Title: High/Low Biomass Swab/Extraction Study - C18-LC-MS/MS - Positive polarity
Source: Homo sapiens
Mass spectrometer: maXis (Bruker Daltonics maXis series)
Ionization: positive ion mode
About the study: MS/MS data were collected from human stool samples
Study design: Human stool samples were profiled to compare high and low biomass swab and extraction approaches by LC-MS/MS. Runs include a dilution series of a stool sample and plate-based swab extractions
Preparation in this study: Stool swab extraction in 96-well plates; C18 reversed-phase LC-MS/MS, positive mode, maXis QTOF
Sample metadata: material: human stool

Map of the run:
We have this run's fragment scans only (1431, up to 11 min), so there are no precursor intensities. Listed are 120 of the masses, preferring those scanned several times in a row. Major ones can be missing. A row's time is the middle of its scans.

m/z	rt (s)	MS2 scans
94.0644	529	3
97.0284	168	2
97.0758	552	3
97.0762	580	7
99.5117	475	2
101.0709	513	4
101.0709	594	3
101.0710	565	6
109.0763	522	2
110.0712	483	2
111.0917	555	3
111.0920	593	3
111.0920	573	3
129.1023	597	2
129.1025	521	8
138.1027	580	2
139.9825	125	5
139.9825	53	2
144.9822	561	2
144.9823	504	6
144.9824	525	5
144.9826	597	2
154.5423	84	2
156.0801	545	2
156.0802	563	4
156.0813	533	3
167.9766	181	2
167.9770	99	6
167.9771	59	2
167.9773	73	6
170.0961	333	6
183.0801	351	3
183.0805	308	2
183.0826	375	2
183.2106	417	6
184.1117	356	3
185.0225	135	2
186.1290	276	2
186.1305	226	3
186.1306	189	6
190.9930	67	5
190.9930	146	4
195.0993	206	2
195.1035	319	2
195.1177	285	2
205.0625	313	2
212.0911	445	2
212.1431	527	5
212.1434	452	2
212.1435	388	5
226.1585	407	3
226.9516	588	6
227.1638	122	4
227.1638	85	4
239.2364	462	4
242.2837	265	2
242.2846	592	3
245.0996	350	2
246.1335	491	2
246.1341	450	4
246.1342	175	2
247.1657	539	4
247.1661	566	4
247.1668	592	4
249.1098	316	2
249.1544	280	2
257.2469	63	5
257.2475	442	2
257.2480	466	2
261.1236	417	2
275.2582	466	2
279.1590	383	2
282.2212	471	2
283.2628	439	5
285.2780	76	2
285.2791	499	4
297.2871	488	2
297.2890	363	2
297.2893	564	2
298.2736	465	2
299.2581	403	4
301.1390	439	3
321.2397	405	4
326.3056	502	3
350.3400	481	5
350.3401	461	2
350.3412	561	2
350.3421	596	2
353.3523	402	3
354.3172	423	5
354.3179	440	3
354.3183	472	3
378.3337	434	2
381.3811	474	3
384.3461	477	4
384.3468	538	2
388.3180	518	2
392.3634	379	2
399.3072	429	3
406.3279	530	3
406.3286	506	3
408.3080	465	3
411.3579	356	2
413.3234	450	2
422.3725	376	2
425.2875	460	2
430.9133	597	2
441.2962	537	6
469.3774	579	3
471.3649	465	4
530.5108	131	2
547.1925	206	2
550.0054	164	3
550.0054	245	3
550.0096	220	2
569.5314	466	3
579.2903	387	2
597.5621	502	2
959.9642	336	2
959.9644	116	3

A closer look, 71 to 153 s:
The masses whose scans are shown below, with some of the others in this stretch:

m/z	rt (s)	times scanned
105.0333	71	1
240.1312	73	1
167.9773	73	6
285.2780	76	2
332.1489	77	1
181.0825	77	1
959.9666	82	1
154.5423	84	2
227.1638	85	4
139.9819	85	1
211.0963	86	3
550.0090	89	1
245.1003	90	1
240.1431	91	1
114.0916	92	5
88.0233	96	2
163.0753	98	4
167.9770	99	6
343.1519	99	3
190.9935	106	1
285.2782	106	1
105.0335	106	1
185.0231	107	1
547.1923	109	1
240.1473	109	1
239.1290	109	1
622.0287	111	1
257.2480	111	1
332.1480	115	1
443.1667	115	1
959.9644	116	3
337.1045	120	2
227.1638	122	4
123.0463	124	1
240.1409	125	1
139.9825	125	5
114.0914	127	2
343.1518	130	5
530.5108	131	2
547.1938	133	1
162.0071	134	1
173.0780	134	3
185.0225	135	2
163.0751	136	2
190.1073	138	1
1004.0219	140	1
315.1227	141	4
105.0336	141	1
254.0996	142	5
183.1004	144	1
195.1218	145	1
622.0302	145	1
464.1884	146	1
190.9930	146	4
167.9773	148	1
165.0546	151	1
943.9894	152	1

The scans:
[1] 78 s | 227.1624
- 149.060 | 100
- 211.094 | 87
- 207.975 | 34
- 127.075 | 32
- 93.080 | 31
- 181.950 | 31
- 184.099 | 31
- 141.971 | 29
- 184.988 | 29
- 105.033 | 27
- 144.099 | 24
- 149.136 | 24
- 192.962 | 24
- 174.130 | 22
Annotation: Tentative composition C13H23O3+. A better scan would help confirm this. Much of the strong signal is not assigned to this ion.

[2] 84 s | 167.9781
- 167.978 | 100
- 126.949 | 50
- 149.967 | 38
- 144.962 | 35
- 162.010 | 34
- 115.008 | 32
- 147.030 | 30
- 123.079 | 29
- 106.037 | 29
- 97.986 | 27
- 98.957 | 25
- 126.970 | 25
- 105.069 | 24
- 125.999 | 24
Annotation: Losses from the precursor: H2O to 149.967.

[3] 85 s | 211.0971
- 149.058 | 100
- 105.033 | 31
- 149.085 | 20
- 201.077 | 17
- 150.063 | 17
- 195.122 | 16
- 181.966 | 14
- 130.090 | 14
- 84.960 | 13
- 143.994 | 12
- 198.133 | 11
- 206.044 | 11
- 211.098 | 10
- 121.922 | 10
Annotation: Ion formula C11H15O4+; adduct and structure open. A better scan would help confirm this. Much of the strong signal is not assigned to this ion.

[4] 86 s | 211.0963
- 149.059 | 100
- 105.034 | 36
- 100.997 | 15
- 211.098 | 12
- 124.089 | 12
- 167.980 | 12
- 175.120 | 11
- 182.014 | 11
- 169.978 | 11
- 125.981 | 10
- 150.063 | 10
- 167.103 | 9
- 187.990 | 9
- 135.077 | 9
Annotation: Likely formula C11H14O4 ([M+H]+, ion C11H15O4+).
Peaks: 105.034: C7H5O+; 149.059: C9H9O2+ (C2H6O2 lost); 211.098: precursor
Structure candidates for C11H14O4 [M+H]+, most likely first: 2-(2-Hydroxyethoxy)ethyl benzoate, O=C(OCCOCCO)c1ccccc1, p=0.38; none of these, p=0.62

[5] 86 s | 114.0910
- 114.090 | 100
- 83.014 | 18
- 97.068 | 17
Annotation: Ion formula C6H12NO+; adduct and structure open. A better scan would help confirm this.

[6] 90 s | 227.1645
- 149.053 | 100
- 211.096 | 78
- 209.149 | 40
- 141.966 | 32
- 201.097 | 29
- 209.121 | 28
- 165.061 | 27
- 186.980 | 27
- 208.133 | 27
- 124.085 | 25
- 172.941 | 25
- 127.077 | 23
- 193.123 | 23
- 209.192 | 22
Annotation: Ion formula C13H23O3+; adduct and structure open. A better scan would help confirm this. Much of the strong signal is not assigned to this ion.

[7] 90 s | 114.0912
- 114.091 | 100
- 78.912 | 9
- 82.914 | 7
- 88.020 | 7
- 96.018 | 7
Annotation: Tentative composition C6H12NO+.

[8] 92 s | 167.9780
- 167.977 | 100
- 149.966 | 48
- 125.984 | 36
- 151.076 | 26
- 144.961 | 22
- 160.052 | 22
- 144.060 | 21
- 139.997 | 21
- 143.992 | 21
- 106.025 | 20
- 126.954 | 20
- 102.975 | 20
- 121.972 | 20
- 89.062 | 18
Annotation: Losses from the precursor: H2O to 149.966, CH2O2 to 121.972.

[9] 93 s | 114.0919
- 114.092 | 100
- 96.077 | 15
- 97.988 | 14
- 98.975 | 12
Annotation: Tentative composition C6H12NO+.

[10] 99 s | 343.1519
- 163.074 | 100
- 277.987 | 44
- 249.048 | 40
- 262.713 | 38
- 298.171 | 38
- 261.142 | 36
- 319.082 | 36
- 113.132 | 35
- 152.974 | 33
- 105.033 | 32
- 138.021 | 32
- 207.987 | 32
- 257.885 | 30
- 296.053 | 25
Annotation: Tentative composition C20H23O5+. A better scan would help confirm this. Much of the strong signal is not assigned to this ion.

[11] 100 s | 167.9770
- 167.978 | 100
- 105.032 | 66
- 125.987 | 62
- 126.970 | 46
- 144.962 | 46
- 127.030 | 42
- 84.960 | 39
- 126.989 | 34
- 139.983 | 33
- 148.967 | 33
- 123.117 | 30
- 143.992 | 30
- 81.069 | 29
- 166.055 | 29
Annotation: Losses from the precursor: CO to 139.983.

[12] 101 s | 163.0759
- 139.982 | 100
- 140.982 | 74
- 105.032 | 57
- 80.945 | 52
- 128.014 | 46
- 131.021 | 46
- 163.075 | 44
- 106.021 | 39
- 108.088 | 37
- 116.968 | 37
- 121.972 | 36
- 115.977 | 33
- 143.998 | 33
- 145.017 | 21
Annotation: Tentative composition C10H11O2+. A better scan would help confirm this. Much of the strong signal is not assigned to this ion.

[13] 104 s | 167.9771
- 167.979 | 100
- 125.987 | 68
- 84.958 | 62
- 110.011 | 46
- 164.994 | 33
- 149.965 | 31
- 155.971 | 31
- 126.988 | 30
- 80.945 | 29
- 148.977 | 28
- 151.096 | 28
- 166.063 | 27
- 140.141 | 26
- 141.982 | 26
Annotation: Unknown.

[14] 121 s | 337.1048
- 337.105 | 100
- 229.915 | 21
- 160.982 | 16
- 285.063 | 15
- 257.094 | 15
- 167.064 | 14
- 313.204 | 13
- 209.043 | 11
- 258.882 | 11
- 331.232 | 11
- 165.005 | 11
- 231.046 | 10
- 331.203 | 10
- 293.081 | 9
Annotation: Tentative composition C18H18NaO5+. Another ion of the same compound would help confirm this.

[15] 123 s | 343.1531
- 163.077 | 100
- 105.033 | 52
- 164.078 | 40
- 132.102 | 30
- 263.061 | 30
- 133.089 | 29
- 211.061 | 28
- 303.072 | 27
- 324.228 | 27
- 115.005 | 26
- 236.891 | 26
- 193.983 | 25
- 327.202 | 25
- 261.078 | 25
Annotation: Tentatively Di(propylene glycol) dibenzoate, CC(COCC(C)OC(=O)c1ccccc1)OC(=O)c1ccccc1 (C20H22O5, [M+H]+). Much of the strong signal is not assigned to this ion.

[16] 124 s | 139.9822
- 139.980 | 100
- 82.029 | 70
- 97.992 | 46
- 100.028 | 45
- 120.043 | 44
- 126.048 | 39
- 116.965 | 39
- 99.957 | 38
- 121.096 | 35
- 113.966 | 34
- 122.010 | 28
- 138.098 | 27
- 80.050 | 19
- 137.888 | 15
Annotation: Unassigned.

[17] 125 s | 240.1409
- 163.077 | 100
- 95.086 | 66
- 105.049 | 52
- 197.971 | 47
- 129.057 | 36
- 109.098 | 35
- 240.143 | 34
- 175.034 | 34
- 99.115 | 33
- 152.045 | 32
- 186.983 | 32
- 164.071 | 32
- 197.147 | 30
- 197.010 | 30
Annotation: Fragments with one fitting formula: 99.115 C7H15+, 95.086 C7H11+.

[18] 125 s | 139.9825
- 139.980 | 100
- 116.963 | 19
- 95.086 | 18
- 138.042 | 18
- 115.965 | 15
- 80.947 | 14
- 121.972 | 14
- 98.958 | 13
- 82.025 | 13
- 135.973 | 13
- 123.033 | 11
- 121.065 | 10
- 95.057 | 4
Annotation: Losses from the precursor: H2O to 121.972.

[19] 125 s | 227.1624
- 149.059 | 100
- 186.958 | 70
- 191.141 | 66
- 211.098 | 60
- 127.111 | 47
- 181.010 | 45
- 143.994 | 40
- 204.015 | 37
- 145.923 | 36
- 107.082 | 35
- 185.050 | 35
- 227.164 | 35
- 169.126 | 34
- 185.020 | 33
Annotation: Losses from the precursor: 2 H2O to 191.141.

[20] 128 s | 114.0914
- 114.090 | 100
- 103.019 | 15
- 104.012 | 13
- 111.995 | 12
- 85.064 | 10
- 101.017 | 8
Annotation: Tentative composition C6H12NO+.

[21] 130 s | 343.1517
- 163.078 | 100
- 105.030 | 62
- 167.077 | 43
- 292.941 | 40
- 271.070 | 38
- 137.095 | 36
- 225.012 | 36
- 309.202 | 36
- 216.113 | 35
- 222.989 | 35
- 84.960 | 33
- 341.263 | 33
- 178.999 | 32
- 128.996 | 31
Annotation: Tentative composition C20H23O5+. A better scan would help confirm this. Much of the strong signal is not assigned to this ion.

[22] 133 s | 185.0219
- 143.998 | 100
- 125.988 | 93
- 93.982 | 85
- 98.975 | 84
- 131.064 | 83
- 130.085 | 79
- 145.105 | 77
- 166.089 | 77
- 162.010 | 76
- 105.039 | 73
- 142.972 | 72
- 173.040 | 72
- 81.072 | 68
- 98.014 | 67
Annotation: Unassigned.

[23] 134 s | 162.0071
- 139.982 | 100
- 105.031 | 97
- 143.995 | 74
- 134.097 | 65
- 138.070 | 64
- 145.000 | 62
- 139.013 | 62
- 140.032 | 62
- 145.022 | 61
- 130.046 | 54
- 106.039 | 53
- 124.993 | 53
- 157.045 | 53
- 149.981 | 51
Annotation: Losses from the precursor: H2O to 143.995.

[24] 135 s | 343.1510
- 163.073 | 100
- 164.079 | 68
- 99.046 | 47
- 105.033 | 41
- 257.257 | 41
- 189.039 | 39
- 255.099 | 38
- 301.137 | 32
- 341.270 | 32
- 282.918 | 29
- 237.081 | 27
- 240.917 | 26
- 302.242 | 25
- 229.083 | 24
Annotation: Tentative composition C20H23O5+. A better scan would help confirm this. Much of the strong signal is not assigned to this ion.

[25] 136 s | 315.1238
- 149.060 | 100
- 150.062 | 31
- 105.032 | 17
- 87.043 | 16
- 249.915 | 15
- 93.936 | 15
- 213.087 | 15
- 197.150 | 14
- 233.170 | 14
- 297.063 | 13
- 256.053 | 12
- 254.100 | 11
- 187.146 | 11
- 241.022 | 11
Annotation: [M+H]+ of C18H18O5; a weak lead is Diethylene glycol dibenzoate, O=C(OCCOCCOC(=O)c1ccccc1)c1ccccc1 or something close to it. Much of the strong signal is not assigned to this ion.

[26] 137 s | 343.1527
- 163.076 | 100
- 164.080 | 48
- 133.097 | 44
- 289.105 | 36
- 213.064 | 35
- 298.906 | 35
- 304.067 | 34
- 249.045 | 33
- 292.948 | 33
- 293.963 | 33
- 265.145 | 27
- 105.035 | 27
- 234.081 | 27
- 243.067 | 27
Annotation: Tentative composition C20H23O5+. A better scan would help confirm this. Much of the strong signal is not assigned to this ion.

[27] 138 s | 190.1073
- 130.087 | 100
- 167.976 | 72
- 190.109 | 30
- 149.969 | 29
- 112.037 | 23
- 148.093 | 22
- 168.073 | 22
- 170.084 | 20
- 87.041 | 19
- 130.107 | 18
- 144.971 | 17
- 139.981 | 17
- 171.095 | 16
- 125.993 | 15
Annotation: Tentative composition C8H16NO4+. Much of the strong signal is not assigned to this ion.

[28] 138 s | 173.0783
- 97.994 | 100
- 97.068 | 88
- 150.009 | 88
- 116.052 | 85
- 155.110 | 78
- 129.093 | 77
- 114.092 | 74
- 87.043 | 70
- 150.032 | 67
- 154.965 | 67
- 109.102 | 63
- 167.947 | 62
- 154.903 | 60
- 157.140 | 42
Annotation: Possibly a dimer of the ion at 87.043. Fragments with one fitting formula: 87.043 C4H7O2+.

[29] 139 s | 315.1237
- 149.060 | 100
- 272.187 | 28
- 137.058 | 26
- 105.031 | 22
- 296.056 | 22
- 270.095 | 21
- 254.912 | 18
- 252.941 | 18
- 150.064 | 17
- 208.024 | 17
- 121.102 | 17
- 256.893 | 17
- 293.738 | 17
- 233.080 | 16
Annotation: [M+H]+ of C18H18O5; a weak lead is Diethylene glycol dibenzoate, O=C(OCCOCCOC(=O)c1ccccc1)c1ccccc1 or something close to it. Much of the strong signal is not assigned to this ion.

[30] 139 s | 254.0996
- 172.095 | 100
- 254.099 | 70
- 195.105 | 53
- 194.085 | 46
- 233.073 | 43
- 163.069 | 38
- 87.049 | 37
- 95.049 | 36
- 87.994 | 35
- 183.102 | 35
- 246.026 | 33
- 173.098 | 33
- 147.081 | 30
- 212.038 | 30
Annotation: Tentative composition C10H17NNaO5+. Another ion of the same compound would help confirm this. Much of the strong signal is not assigned to this ion.

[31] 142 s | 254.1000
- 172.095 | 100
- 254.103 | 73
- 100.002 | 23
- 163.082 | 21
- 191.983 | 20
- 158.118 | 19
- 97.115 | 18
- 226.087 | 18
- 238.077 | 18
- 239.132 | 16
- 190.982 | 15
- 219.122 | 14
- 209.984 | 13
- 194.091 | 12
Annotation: Tentative composition C10H17NNaO5+. Another ion of the same compound would help confirm this.

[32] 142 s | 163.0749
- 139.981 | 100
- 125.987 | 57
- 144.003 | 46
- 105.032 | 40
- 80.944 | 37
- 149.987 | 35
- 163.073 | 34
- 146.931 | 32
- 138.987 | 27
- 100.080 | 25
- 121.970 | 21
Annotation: Tentative composition C10H11O2+. A better scan would help confirm this. Much of the strong signal is not assigned to this ion.

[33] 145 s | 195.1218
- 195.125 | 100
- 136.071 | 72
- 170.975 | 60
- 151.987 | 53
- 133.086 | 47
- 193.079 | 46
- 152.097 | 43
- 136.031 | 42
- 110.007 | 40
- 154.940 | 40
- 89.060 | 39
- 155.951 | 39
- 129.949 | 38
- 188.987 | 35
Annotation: Fragments with one fitting formula: 89.060 C4H9O2+. Possible markers: 89.060 (polyethylene glycol unit).

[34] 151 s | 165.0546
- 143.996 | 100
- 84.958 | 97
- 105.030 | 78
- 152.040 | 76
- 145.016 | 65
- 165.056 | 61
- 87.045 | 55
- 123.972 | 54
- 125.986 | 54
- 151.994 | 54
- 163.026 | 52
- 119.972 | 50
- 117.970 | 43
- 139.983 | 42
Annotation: Tentative composition C9H9O3+. Another ion of the same compound would help confirm this. Much of the strong signal is not assigned to this ion.

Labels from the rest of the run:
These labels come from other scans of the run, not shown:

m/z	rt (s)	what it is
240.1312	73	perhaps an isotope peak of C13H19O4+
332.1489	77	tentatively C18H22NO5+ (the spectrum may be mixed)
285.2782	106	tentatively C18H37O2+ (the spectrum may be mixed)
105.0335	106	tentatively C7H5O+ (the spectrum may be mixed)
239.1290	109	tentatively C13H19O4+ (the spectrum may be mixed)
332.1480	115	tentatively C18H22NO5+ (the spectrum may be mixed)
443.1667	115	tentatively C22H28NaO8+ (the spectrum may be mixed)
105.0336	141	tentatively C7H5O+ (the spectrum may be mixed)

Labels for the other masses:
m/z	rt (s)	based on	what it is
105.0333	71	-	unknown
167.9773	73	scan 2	unknown
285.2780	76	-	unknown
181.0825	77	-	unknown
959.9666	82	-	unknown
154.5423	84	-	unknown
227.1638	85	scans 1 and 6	tentatively C13H23O3+ (the spectrum may be mixed)
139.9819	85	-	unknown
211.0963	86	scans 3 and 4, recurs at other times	probably C11H14O4 [M+H]+ (perhaps background, or a peak's tail)
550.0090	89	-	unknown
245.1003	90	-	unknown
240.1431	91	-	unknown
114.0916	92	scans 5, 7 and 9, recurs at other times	probably C6H12NO+ (perhaps background, or a peak's tail)
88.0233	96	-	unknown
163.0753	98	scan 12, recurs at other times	tentatively C10H11O2+ (the spectrum may be mixed) (perhaps background, or a peak's tail)
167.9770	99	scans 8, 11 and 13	unknown
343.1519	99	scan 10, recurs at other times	tentatively C20H23O5+ (the spectrum may be mixed) (perhaps background, or a peak's tail)
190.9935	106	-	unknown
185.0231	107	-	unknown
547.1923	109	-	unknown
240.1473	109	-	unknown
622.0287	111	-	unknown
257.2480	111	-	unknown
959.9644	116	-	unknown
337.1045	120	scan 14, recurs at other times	tentatively C18H18NaO5+ (perhaps background, or a peak's tail)
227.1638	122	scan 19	unknown
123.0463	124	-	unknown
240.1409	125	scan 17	unknown
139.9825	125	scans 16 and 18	unknown
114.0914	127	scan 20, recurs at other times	tentatively C6H12NO+ (perhaps background, or a peak's tail)
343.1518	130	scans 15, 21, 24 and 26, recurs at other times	tentatively Di(propylene glycol) dibenzoate, C20H22O5 [M+H]+ (the spectrum may be mixed), usually a lab contaminant (perhaps background, or a peak's tail)
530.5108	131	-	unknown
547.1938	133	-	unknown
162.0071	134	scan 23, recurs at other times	unknown (perhaps background, or a peak's tail)
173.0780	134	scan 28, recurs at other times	unknown (perhaps background, or a peak's tail)
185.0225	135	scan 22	unknown
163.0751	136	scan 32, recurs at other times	tentatively C10H11O2+ (the spectrum may be mixed) (perhaps background, or a peak's tail)
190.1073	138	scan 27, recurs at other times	tentatively C8H16NO4+ (the spectrum may be mixed) (perhaps background, or a peak's tail)
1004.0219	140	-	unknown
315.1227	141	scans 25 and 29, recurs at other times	tentatively Diethylene glycol dibenzoate or an isomer, C18H18O5 [M+H]+ (the spectrum may be mixed), usually a lab contaminant (perhaps background, or a peak's tail)
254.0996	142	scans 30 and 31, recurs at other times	tentatively C10H17NNaO5+ (the spectrum may be mixed) (perhaps background, or a peak's tail)
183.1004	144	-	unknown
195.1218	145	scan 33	unknown
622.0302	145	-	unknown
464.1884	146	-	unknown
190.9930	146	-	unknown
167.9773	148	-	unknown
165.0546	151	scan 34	tentatively C9H9O3+ (the spectrum may be mixed)
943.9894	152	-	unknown